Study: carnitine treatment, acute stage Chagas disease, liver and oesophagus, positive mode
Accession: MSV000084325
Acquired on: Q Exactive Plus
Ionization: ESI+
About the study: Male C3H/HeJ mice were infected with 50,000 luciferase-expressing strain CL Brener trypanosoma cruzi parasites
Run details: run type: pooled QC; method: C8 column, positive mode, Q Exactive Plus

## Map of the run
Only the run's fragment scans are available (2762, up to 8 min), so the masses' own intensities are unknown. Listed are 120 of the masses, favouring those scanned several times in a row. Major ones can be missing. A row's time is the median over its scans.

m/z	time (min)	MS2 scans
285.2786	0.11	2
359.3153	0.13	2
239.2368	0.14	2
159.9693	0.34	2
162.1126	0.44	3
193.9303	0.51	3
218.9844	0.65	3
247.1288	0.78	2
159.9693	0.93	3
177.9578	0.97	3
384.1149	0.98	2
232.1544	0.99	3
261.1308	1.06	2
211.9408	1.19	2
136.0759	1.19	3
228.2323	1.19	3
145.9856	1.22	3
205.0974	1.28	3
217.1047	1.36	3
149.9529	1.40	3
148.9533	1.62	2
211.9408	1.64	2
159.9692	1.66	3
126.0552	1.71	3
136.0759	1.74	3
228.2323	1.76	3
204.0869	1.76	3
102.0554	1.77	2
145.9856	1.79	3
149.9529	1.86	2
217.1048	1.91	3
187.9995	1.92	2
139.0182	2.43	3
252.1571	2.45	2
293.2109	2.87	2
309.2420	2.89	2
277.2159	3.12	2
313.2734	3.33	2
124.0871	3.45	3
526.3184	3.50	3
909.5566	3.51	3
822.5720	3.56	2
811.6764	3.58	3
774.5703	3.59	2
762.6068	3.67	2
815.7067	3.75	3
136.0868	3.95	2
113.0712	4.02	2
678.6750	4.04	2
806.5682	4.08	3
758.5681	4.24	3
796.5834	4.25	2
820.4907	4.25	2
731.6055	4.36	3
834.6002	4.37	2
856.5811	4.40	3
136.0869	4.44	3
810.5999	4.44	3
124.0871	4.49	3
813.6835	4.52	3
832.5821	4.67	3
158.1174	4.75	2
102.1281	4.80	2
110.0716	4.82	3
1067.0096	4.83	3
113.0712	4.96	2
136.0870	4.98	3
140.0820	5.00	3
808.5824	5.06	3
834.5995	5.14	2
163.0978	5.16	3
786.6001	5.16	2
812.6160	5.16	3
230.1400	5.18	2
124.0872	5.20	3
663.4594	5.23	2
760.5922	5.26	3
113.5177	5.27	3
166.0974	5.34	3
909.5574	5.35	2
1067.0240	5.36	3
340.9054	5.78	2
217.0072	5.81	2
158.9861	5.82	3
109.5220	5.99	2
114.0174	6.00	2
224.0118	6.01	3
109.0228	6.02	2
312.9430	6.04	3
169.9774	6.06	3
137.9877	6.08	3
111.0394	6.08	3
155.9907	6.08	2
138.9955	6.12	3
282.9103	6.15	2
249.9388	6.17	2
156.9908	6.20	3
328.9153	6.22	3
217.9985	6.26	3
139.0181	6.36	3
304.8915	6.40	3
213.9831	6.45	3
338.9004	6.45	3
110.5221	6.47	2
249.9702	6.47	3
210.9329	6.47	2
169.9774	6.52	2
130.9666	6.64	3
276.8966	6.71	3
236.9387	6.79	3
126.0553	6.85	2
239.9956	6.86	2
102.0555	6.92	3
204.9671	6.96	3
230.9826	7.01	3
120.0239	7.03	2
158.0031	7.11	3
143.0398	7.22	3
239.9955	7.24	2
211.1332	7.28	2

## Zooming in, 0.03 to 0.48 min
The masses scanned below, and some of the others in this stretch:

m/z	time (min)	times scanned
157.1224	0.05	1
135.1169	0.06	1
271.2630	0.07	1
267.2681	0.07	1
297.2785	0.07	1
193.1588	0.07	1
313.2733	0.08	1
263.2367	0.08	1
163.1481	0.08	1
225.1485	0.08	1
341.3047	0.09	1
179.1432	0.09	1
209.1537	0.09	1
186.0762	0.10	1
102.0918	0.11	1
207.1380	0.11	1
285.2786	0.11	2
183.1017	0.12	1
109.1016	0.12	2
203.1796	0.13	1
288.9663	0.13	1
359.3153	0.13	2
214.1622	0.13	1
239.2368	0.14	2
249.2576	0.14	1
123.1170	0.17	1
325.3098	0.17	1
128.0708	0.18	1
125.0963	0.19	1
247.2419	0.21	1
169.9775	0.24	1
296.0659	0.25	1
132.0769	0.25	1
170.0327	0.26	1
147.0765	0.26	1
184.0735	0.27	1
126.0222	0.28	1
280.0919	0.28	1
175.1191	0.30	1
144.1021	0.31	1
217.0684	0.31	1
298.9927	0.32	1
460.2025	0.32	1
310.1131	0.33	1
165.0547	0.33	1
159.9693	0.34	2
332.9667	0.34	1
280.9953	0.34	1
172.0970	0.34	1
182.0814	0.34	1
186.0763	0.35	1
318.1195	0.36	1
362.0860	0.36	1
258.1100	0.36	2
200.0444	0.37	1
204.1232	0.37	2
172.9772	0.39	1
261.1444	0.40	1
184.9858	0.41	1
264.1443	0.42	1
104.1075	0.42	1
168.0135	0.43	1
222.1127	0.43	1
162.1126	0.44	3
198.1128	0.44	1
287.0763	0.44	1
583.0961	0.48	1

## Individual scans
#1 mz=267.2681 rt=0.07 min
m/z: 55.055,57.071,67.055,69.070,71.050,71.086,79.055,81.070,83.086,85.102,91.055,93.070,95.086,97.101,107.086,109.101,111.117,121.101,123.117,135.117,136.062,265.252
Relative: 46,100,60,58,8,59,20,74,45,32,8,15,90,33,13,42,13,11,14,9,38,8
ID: Composition C18H35O+; not identified further. (p = 1.00).
Annotated peaks:
- 55.055: C4H7+
- 57.071: C4H9+
- 67.055: C5H7+
- 69.070: C5H9+ (loss of C13H26O)
- 71.050: C4H7O+ (loss of C14H28)
- 71.086: C5H11+ (loss of C13H24O)
- 79.055: C6H7+
- 81.070: C6H9+ (loss of C12H26O)
- 83.086: C6H11+ (loss of C12H24O)
- 85.102: C6H13+ (loss of C12H22O)
- 93.070: C7H9+
- 95.086: C7H11+ (loss of C11H24O)
- 97.101: C7H13+ (loss of C11H22O)
- 107.086: C8H11+
- 109.101: C8H13+ (loss of C10H22O)
- 111.117: C8H15+ (loss of C10H20O)
- 121.101: C9H13+
- 123.117: C9H15+ (loss of C9H20O)
- 135.117: C10H15+

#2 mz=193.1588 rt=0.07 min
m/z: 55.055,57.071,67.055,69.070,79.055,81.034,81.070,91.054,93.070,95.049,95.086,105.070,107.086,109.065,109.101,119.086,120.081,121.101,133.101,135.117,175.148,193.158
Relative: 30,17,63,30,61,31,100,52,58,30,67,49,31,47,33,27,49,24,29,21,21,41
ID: Ion C13H21O+; neutral C13H20O, RDBE 4; structure open.
Annotated peaks:
- 55.055: C4H7+ (loss of C9H14O)
- 57.071: C4H9+ (loss of C9H12O)
- 67.055: C5H7+ (loss of C8H14O)
- 69.070: C5H9+ (loss of C8H12O)
- 79.055: C6H7+ (loss of C7H14O)
- 81.034: C5H5O+ (loss of C8H16)
- 81.070: C6H9+ (loss of C7H12O)
- 91.054: C7H7+ (loss of C6H14O)
- 93.070: C7H9+ (loss of C6H12O)
- 95.049: C6H7O+ (loss of C7H14)
- 95.086: C7H11+ (loss of C6H10O)
- 105.070: C8H9+ (loss of C5H12O)
- 107.086: C8H11+ (loss of C5H10O)
- 109.065: C7H9O+ (loss of C6H12)
- 109.101: C8H13+ (loss of C5H8O)
- 119.086: C9H11+ (loss of C4H10O)
- 121.101: C9H13+ (loss of C4H8O)
- 133.101: C10H13+ (loss of C3H8O)
- 135.117: C10H15+ (loss of C3H6O)
- 175.148: C13H19+ (loss of H2O)
- 193.158: C13H21O+ precursor

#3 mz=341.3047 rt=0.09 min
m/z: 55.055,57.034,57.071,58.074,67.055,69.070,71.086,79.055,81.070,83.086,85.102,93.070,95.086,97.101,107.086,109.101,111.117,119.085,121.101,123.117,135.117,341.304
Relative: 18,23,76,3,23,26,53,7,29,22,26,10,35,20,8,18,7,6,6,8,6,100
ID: Composition C21H41O3+; not identified further. (p = 1.00). Class: Glycerolipids.
Annotated peaks:
- 55.055: C4H7+
- 57.034: C3H5O+
- 57.071: C4H9+
- 67.055: C5H7+
- 69.070: C5H9+
- 71.086: C5H11+
- 79.055: C6H7+
- 81.070: C6H9+
- 83.086: C6H11+
- 85.102: C6H13+
- 93.070: C7H9+
- 95.086: C7H11+
- 97.101: C7H13+
- 107.086: C8H11+
- 109.101: C8H13+
- 111.117: C8H15+
- 119.085: C9H11+
- 121.101: C9H13+
- 123.117: C9H15+
- 135.117: C10H15+
- 341.304: C21H41O3+ precursor

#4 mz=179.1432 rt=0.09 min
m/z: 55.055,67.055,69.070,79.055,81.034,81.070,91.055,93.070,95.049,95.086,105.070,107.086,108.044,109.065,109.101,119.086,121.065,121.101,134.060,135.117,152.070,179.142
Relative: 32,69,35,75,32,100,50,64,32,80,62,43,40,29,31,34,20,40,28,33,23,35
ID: Composition C12H19O+; not identified further. Possibly formed in the source. (p = 1.00).
Annotated peaks:
- 55.055: C4H7+ (loss of C8H12O)
- 67.055: C5H7+ (loss of C7H12O)
- 69.070: C5H9+ (loss of C7H10O)
- 79.055: C6H7+ (loss of C6H12O)
- 81.034: C5H5O+ (loss of C7H14)
- 81.070: C6H9+ (loss of C6H10O)
- 91.055: C7H7+ (loss of C5H12O)
- 93.070: C7H9+ (loss of C5H10O)
- 95.049: C6H7O+ (loss of C6H12)
- 95.086: C7H11+ (loss of C5H8O)
- 105.070: C8H9+ (loss of C4H10O)
- 107.086: C8H11+ (loss of C4H8O)
- 109.065: C7H9O+ (loss of C5H10)
- 109.101: C8H13+ (loss of C4H6O)
- 119.086: C9H11+ (loss of C3H8O)
- 121.065: C8H9O+ (loss of C4H10)
- 121.101: C9H13+ (loss of C3H6O)
- 135.117: C10H15+ (loss of C2H4O)
- 179.142: C12H19O+ precursor

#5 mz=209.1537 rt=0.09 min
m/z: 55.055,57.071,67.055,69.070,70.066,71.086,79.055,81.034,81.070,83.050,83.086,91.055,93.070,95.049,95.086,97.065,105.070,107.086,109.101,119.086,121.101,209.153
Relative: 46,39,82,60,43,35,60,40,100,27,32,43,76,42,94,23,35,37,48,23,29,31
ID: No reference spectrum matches. Formula: undetermined. Fragments with one fitting formula: 121.101 C9H13+, 119.086 C9H11+, 109.101 C8H13+, 107.086 C8H11+, 105.070 C8H9+, 95.086 C7H11+, 93.070 C7H9+, 91.055 C7H7+, 83.086 C6H11+, 83.050 C5H7O+, 81.070 C6H9+, 81.034 C5H5O+, 79.055 C6H7+, 71.086 C5H11+, 69.070 C5H9+, 67.055 C5H7+, 57.071 C4H9+, 55.055 C4H7+. Commonly read as 91.055 (benzyl or tropylium), though other structures fit.

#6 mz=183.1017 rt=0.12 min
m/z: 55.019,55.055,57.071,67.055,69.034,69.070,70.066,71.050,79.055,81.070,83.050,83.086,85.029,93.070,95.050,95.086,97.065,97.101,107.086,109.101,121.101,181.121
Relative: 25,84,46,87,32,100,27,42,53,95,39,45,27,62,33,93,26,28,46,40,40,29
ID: Level 4: C10H15O3+.
Annotated peaks:
- 55.019: C3H3O+ (loss of C7H12O2)
- 55.055: C4H7+ (loss of C6H8O3)
- 57.071: C4H9+ (loss of C6H6O3)
- 67.055: C5H7+ (loss of C5H8O3)
- 69.034: C4H5O+ (loss of C6H10O2)
- 69.070: C5H9+ (loss of C5H6O3)
- 71.050: C4H7O+ (loss of C6H8O2)
- 79.055: C6H7+ (loss of C4H8O3)
- 81.070: C6H9+ (loss of C4H6O3)
- 83.050: C5H7O+ (loss of C5H8O2)
- 83.086: C6H11+ (loss of C4H4O3)
- 85.029: C4H5O2+ (loss of C6H10O)
- 93.070: C7H9+ (loss of C3H6O3)
- 95.050: C6H7O+ (loss of C4H8O2)
- 95.086: C7H11+ (loss of C3H4O3)
- 97.065: C6H9O+ (loss of C4H6O2)
- 97.101: C7H13+ (loss of C3H2O3)
- 107.086: C8H11+ (loss of C2H4O3)
- 109.101: C8H13+ (loss of C2H2O3)
- 121.101: C9H13+ (loss of CH2O3)

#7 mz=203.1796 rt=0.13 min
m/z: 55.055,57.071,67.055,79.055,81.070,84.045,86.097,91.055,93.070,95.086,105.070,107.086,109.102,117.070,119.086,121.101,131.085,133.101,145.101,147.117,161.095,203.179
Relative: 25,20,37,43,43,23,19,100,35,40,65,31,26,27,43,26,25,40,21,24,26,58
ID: The ion is best explained as C15H23+.
Annotated peaks:
- 55.055: C4H7+ (loss of C11H16)
- 57.071: C4H9+ (loss of C11H14)
- 67.055: C5H7+ (loss of C10H16)
- 79.055: C6H7+ (loss of C9H16)
- 81.070: C6H9+ (loss of C9H14)
- 91.055: C7H7+ (loss of C8H16)
- 93.070: C7H9+ (loss of C8H14)
- 95.086: C7H11+ (loss of C8H12)
- 105.070: C8H9+ (loss of C7H14)
- 107.086: C8H11+ (loss of C7H12)
- 109.102: C8H13+ (loss of C7H10)
- 117.070: C9H9+ (loss of C6H14)
- 119.086: C9H11+ (loss of C6H12)
- 121.101: C9H13+ (loss of C6H10)
- 131.085: C10H11+ (loss of C5H12)
- 133.101: C10H13+ (loss of C5H10)
- 145.101: C11H13+ (loss of C4H10)
- 147.117: C11H15+ (loss of C4H8)
- 203.179: C15H23+ precursor

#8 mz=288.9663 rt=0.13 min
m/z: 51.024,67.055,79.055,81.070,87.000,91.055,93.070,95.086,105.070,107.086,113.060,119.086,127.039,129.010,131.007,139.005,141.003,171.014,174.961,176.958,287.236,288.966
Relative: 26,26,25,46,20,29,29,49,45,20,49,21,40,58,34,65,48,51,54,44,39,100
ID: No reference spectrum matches. Formula: undetermined. Fragments with one fitting formula: 81.070 C6H9+, 79.055 C6H7+, 67.055 C5H7+, 51.024 C4H3+.

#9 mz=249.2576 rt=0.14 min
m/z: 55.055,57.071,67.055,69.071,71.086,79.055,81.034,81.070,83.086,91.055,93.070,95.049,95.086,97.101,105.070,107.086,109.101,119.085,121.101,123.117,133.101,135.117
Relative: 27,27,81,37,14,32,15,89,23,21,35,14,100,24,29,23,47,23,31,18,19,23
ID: Composition C18H33+; not identified further. (p = 1.00).
Annotated peaks:
- 55.055: C4H7+ (loss of C14H26)
- 57.071: C4H9+ (loss of C14H24)
- 67.055: C5H7+ (loss of C13H26)
- 69.071: C5H9+ (loss of C13H24)
- 71.086: C5H11+ (loss of C13H22)
- 79.055: C6H7+ (loss of C12H26)
- 81.070: C6H9+ (loss of C12H24)
- 83.086: C6H11+ (loss of C12H22)
- 93.070: C7H9+ (loss of C11H24)
- 95.086: C7H11+ (loss of C11H22)
- 97.101: C7H13+ (loss of C11H20)
- 107.086: C8H11+ (loss of C10H22)
- 109.101: C8H13+ (loss of C10H20)
- 121.101: C9H13+ (loss of C9H20)
- 123.117: C9H15+ (loss of C9H18)
- 135.117: C10H15+ (loss of C8H18)

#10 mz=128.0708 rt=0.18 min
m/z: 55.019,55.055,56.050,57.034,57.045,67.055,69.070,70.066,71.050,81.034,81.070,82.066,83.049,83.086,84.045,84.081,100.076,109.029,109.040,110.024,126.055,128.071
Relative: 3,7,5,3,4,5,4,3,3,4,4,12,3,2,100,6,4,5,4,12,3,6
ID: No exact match. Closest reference: 5-aminopentanoate, NCCCCC(=O)O ([M+H-H2O]+ 100.0757), shifted by +27.9949 (+CO). That gives C6H10NO2+. The formula is firmer than the structure.
Annotated peaks:
- 55.055: C4H7+ (loss of C2H3NO2)
- 56.050: C3H6N+ (loss of C3H4O2)
- 57.034: C3H5O+ (loss of C3H5NO)
- 82.066: C5H8N+ (loss of CH2O2)
- 83.049: C5H7O+ (loss of CH3NO)
- 84.045: C4H6NO+ (loss of C2H4O)
- 100.076: C5H10NO+ (loss of CO)
- 128.071: C6H10NO2+ precursor

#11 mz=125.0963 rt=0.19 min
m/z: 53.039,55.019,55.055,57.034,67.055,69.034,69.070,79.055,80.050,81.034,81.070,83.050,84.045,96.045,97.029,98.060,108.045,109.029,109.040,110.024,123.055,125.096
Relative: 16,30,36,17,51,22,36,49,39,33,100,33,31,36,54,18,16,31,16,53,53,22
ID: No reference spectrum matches. Formula: undetermined. Neutral losses: C3H6 to 83.050, C2H6O to 79.055, C4H8 to 69.034, C5H8 to 57.034. Fragments with one fitting formula: 83.050 C5H7O+, 81.070 C6H9+, 81.034 C5H5O+, 80.050 C5H6N+, 79.055 C6H7+, 69.070 C5H9+, 69.034 C4H5O+, 67.055 C5H7+, 57.034 C3H5O+, 55.055 C4H7+, 55.019 C3H3O+, 53.039 C4H5+.

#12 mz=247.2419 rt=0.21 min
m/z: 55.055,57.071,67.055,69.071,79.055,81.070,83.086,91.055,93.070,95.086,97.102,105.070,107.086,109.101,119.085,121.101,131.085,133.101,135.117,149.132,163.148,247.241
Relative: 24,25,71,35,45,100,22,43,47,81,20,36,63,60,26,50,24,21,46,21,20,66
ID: Composition C18H31+; not identified further. (p = 0.99).
Possible structures (probability):
- 0.19 octadeca-3,6,9,12-tetraene, CCC=CCC=CCC=CCC=CCCCCC as [M+H]+
- 0.07 octadeca-7,9,12-trien-6-ol, CCCCCC=CCC=CC=CC(O)CCCCC as [M+H-H2O]+
- 0.74 none of these
Annotated peaks:
- 55.055: C4H7+ (loss of C14H24)
- 57.071: C4H9+ (loss of C14H22)
- 67.055: C5H7+ (loss of C13H24)
- 69.071: C5H9+ (loss of C13H22)
- 79.055: C6H7+ (loss of C12H24)
- 81.070: C6H9+ (loss of C12H22)
- 83.086: C6H11+ (loss of C12H20)
- 91.055: C7H7+ (loss of C11H24)
- 93.070: C7H9+ (loss of C11H22)
- 95.086: C7H11+ (loss of C11H20)
- 97.102: C7H13+ (loss of C11H18)
- 105.070: C8H9+ (loss of C10H22)
- 107.086: C8H11+ (loss of C10H20)
- 109.101: C8H13+ (loss of C10H18)
- 119.085: C9H11+ (loss of C9H20)
- 121.101: C9H13+ (loss of C9H18)
- 133.101: C10H13+ (loss of C8H18)
- 135.117: C10H15+ (loss of C8H16)
- 163.148: C12H19+ (loss of C6H12)
- 247.241: C18H31+ precursor

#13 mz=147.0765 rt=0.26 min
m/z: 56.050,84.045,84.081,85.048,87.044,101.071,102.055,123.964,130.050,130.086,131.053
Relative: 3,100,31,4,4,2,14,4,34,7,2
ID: Level 2: Glutamine | C5H10N2O3 | [M+H]+ | N=C(O)CCC(N)C(=O)O. Compound class: Organic acids and derivatives > Carboxylic acids and derivatives.
Annotated peaks:
- 56.050: C3H6N+ (loss of C2H5NO3)
- 84.045: C4H6NO+ (loss of CH5NO2)
- 101.071: C4H9N2O+ (loss of CH2O2)
- 102.055: C4H8NO2+ (loss of CH3NO)
- 130.050: C5H8NO3+ (loss of NH3)

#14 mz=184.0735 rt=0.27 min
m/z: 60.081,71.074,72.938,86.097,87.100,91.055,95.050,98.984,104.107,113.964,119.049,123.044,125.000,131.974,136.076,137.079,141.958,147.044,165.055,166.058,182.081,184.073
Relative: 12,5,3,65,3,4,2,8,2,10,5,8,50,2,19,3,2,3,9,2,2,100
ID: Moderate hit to Phosphocholine, C[N+](C)(C)CCOP(=O)(O)O; C5H15NO4P as [M]+. The formula is firmer than the structure. (Organic nitrogen compounds / Organonitrogen compounds).
Annotated peaks:
- 60.081: C3H10N+ (loss of C2H5O4P)
- 86.097: C5H12N+ (loss of H3PO4)
- 98.984: H4O4P+ (loss of C5H11N)
- 104.107: C5H14NO+ (loss of HPO3)
- 125.000: C2H6O4P+ (loss of C3H9N)
- 184.073: C5H15NO4P+ precursor

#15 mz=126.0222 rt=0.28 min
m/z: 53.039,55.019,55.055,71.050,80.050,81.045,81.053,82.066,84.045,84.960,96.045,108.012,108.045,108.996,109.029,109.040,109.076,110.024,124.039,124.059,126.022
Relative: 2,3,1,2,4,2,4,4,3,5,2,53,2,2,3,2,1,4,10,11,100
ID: Taurine, NCCS(=O)(=O)O; C2H7NO3S, [M+H]+. No standard was run. (p = 0.94). Class: Organic sulfonic acids and derivatives.
Possible structures for C2H7NO3S [M+H]+ (probability):
- 0.94 Taurine, NCCS(=O)(=O)O
- 0.06 none of these
Annotated peaks:
- 108.012: C2H6NO2S+ (loss of H2O)
- 108.996: C2H5O3S+ (loss of NH3)
- 126.022: C2H8NO3S+ precursor

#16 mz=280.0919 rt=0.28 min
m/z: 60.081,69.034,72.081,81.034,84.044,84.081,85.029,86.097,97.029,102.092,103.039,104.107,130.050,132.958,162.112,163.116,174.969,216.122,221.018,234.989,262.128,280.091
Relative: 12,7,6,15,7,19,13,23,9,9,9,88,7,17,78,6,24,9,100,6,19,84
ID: Likely Glycero-3-phosphocholine, C[N+](C)(C)CCOP(=O)([O-])OCC(O)CO (C8H20NO6P, [M+Na]+). (p = 0.77). Class: Glycerophospholipids.
Possible structures for C8H20NO6P [M+Na]+ (probability):
- 0.77 Glycero-3-phosphocholine, C[N+](C)(C)CCOP(=O)([O-])OCC(O)CO
- 0.04 beta-glycerylphosphocholine, C[N+](C)(C)CCOP(=O)([O-])OC(CO)CO
- 0.19 none of these
Annotated peaks:
- 60.081: C3H10N+ protonated trimethylamine
- 69.034: C4H5O+
- 72.081: C4H10N+
- 81.034: C5H5O+
- 84.044: C4H6NO+
- 84.081: C5H10N+
- 85.029: C4H5O2+
- 86.097: C5H12N+ (loss of C3H8NaO6P)
- 97.029: C5H5O2+
- 102.092: C5H12NO+ (loss of C3H8NaO5P)
- 103.039: C4H7O3+
- 104.107: C5H14NO+ choline
- 130.050: C5H8NO3+
- 162.112: C7H16NO3+ (loss of CH4NaO3P)
- 221.018: C5H11NaO6P+ (*CCOP(=O)([O-])OCC(O)CO)
- 280.091: C8H20NNaO6P+ precursor

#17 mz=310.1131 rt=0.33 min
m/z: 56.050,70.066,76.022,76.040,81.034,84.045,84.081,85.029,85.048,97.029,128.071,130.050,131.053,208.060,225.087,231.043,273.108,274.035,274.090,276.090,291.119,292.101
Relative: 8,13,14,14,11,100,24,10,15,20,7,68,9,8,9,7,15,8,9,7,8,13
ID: Composition C11H20NO9+; not identified further. (p = 0.98). Class: Carboxylic acids and derivatives.
Possible structures for C11H19NO9 [M+H]+ (probability):
- 0.13 NC(CCC(=O)OC1OC(CO)C(O)C(O)C1O)C(=O)O
- 0.05 O=C(O)CCC(NCC(=O)C(O)C(O)C(O)CO)C(=O)O
- 0.04 NC(CCC(=O)O)C(=O)OCC(O)C(O)C(O)C(O)C=O
- 0.03 NC(CCC(=O)OC(C=O)C(O)C(O)C(O)CO)C(=O)O
- 0.75 none of these
Annotated peaks:
- 56.050: C3H6N+
- 70.066: C4H8N+
- 76.040: C2H6NO2+
- 81.034: C5H5O+
- 84.045: C4H6NO+
- 84.081: C5H10N+
- 85.029: C4H5O2+
- 97.029: C5H5O2+
- 128.071: C6H10NO2+ (loss of C5H10O7)
- 130.050: C5H8NO3+ (loss of C6H12O6)
- 208.060: C10H10NO4+

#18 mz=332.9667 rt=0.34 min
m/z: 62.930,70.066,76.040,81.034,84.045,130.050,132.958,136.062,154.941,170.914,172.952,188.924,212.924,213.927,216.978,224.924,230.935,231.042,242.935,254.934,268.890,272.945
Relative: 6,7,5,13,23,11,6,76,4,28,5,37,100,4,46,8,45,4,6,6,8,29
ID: Likely inorganic or metal-containing ion. (p = 0.65)

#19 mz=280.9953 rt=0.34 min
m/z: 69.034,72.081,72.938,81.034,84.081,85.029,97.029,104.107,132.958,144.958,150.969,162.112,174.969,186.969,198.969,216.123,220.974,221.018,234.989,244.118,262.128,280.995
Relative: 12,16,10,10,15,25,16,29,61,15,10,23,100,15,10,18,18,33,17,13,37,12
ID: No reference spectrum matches. Formula: undetermined. Neutral losses: CH2O2 to 234.989, C2H4O2 to 220.974. Fragments with one fitting formula: 85.029 C4H5O2+, 81.034 C5H5O+, 72.081 C4H10N+, 69.034 C4H5O+.

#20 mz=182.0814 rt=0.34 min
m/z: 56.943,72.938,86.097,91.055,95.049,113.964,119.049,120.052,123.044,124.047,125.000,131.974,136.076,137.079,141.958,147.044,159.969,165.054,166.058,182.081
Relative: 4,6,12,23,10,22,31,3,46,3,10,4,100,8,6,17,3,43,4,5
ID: Composition C9H12NO3+; not identified further. (p = 1.00). Class: Carboxylic acids and derivatives.
Annotated peaks:
- 91.055: C7H7+ (loss of C2H5NO3)
- 95.049: C6H7O+ (loss of C3H5NO2)
- 119.049: C8H7O+ (loss of CH5NO2)
- 123.044: C7H7O2+ (loss of C2H5NO)
- 136.076: C8H10NO+ (loss of CH2O2)
- 147.044: C9H7O2+ (loss of H2O + NH3)
- 165.054: C9H9O3+ (loss of NH3)
- 182.081: C9H12NO3+ precursor

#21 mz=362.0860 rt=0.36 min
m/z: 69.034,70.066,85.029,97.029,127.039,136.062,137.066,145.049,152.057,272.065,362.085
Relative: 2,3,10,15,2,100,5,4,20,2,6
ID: C11H17N5O7P+; most likely C11H16N5O7P as [M+H]+. No structure assigned. (p = 0.92).
Annotated peaks:
- 85.029: C4H5O2+
- 97.029: C5H5O2+
- 362.085: C11H17N5O7P+ precursor

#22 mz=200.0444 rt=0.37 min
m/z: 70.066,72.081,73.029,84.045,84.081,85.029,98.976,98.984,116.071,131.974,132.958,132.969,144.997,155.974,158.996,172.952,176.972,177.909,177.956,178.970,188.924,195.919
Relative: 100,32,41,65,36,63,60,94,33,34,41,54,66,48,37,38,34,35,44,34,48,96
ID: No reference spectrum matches. Formula: undetermined. Fragments with one fitting formula: 84.045 C4H6NO+. Commonly read as 84.045 (glutamate or glutamine fragment), though other structures fit.

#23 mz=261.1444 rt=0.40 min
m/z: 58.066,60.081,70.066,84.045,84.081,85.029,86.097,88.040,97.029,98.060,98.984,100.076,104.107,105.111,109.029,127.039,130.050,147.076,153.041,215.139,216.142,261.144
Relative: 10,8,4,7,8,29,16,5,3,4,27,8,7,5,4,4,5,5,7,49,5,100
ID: C11H21N2O5+; most likely C11H20N2O5 as [M+H]+. No structure assigned. (p = 0.76). Class: Carboxylic acids and derivatives.
Annotated peaks:
- 58.066: C3H8N+
- 60.081: C3H10N+
- 70.066: C4H8N+ (loss of C7H13NO5)
- 84.045: C4H6NO+ (loss of C7H15NO4)
- 84.081: C5H10N+ (loss of C6H11NO5)
- 85.029: C4H5O2+ (loss of C7H16N2O3)
- 86.097: C5H12N+ (loss of C6H9NO5)
- 88.040: C3H6NO2+ (loss of C8H15NO3)
- 97.029: C5H5O2+ (loss of C6H16N2O3)
- 98.060: C5H8NO+ (loss of C6H13NO4)
- 100.076: C5H10NO+ (loss of C6H11NO4)
- 104.107: C5H14NO+ (loss of C6H7NO4)
- 109.029: C6H5O2+
- 127.039: C6H7O3+ (loss of C5H14N2O2)
- 130.050: C5H8NO3+ (loss of C6H13NO2)
- 147.076: C5H11N2O3+ (loss of C6H10O2)
- 215.139: C10H19N2O3+ (loss of CH2O2)
- 261.144: C11H21N2O5+ precursor

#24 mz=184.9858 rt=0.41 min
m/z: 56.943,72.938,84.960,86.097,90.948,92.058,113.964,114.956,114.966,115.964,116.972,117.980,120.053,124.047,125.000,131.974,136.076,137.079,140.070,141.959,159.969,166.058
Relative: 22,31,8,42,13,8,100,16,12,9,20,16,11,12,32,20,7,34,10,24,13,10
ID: Likely inorganic or metal-containing ion. This scan alone may not settle the call. (p = 0.78)

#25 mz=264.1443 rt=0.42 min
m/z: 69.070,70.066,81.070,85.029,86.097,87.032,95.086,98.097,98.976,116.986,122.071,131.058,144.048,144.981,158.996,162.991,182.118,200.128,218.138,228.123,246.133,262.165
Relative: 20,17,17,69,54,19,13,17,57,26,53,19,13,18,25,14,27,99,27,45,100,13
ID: Lipid: CAR 4:0;O2 (C11H21NO6, [M+H]+).
Annotated peaks:
- 69.070: C5H9+ (loss of C6H13NO6)
- 70.066: C4H8N+ (loss of C7H14O6)
- 81.070: C6H9+ (loss of C5H13NO6)
- 85.029: C4H5O2+ (loss of C7H17NO4)
- 86.097: C5H12N+ (loss of C6H10O6)
- 95.086: C7H11+ (loss of C4H11NO6)
- 98.097: C6H12N+ (loss of C5H10O6)
- 182.118: C10H16NO2+
- 200.128: C10H18NO3+ (loss of CH2O2 + H2O)
- 218.138: C10H20NO4+ (loss of CH2O2)
- 228.123: C11H18NO4+ (loss of 2 H2O)
- 246.133: C11H20NO5+ (loss of H2O)

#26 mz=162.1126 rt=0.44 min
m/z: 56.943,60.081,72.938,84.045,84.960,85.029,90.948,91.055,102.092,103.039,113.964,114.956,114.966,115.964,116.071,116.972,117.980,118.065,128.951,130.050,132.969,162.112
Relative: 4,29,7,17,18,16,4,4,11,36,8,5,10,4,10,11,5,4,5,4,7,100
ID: Composition C7H16NO3+; not identified further. (p = 0.99).
Annotated peaks:
- 60.081: C3H10N+ (loss of C4H6O3)
- 84.045: C4H6NO+
- 85.029: C4H5O2+
- 91.055: C7H7+
- 102.092: C5H12NO+ (loss of C2H4O2)
- 103.039: C4H7O3+ (loss of C3H9N)
- 116.071: C5H10NO2+ (loss of C2H6O)
- 162.112: C7H16NO3+ precursor

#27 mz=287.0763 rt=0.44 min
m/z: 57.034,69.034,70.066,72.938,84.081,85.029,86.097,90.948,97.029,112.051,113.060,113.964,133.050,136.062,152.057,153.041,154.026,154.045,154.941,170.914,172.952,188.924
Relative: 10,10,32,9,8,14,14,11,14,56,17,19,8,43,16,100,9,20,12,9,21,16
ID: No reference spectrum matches. Formula: undetermined. Fragments with one fitting formula: 86.097 C5H12N+, 85.029 C4H5O2+, 84.081 C5H10N+, 70.066 C4H8N+, 69.034 C4H5O+, 57.034 C3H5O+. Commonly read as 70.066 (proline immonium), though other structures fit.

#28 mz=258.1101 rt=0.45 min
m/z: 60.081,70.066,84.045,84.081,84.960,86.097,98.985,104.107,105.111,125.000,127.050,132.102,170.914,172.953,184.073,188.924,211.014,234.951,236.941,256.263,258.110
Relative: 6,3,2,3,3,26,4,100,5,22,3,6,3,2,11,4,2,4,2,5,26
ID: Comes out with scan 16, and together they fit one molecule, C8H20NO6P, as [M+Na]+ there and [M+H]+ here. From this scan alone: Formula C10H21NO4 ([M+K]+), rings plus double bonds: 1. No structure assigned.
Annotated peaks:
- 60.081: C3H10N+ (loss of C7H11KO4)
- 86.097: C5H12N+ (loss of C5H9KO4)
- 104.107: C5H14NO+ (loss of C5H7KO3)
- 125.000: C4H6KO2+ (loss of C6H15NO2)
- 132.102: C6H14NO2+ (loss of C4H7KO2)
- 258.110: C10H21KNO4+ precursor

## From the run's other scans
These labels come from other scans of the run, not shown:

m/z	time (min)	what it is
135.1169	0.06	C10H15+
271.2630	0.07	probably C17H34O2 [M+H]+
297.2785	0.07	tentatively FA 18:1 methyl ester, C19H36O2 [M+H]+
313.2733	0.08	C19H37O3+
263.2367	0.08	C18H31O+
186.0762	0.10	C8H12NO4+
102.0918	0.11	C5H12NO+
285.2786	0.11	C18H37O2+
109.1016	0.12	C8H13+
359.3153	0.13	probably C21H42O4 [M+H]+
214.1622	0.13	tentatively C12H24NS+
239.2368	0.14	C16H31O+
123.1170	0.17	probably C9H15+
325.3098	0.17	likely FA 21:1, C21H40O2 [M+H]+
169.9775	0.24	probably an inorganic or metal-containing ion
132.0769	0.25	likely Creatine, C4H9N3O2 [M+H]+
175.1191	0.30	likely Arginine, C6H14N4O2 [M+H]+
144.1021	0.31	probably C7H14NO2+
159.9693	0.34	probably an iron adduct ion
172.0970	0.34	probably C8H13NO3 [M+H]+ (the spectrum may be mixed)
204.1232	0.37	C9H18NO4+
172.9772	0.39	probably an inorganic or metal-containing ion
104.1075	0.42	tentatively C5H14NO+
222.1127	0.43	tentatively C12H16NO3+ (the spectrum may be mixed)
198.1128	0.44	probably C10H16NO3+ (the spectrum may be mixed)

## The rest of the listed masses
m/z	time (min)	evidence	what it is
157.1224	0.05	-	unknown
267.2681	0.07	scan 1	C18H35O+
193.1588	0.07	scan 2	C13H21O+
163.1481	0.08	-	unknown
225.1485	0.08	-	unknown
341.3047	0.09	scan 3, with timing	probably [M+H-H2O]+ of the molecule that gives 359.3153 (C21H42O4)
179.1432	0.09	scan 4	C12H19O+
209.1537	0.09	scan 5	unknown
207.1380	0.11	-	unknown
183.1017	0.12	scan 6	C10H15O3+
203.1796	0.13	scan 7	C15H23+
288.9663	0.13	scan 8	unknown
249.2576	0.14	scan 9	C18H33+
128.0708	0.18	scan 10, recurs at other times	C6H10NO2+ (perhaps background, or a peak's tail)
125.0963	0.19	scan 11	unknown
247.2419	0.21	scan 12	C18H31+
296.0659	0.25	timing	probably [M+K]+ of the molecule that gives 280.0919 (likely Glycero-3-phosphocholine)
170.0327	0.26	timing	probably [M+K]+ of the molecule that gives 132.0769 (likely Creatine)
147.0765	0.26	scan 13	putatively Glutamine, C5H10N2O3 [M+H]+
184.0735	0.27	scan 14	tentatively Phosphocholine or an isomer, C5H15NO4P [M]+
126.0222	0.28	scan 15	Taurine, C2H7NO3S [M+H]+
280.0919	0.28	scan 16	likely Glycero-3-phosphocholine, C8H20NO6P [M+Na]+
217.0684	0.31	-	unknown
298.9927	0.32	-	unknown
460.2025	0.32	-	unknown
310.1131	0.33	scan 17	C11H20NO9+
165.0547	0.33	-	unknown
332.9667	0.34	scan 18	probably an inorganic or metal-containing ion
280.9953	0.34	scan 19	unknown
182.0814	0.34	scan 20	C9H12NO3+
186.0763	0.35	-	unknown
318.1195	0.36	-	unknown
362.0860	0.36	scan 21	probably C11H16N5O7P [M+H]+
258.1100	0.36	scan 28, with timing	probably C10H21NO4 [M+K]+, though it may just be [M+H]+ of the molecule that gives 280.0919 (likely Glycero-3-phosphocholine)
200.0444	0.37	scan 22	unknown
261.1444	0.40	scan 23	probably C11H20N2O5 [M+H]+
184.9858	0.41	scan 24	probably an inorganic or metal-containing ion
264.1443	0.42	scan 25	CAR 4:0;O2, C11H21NO6 [M+H]+
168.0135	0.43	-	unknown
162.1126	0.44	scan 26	C7H16NO3+
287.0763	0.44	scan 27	unknown
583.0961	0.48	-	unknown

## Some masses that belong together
- At 0.13 min, 2 masses probably come from one molecule, C21H42O4: 359.3153 [M+H]+ and 341.3047 [M+H-H2O]+.
- At 0.25 min, 2 masses probably come from one molecule, likely Creatine (C4H9N3O2): 132.0769 [M+H]+ and 170.0327 [M+K]+.
- At 0.28 min, 2 masses probably come from one molecule, likely Glycero-3-phosphocholine (C8H20NO6P): 280.0919 [M+Na]+ and 296.0659 [M+K]+.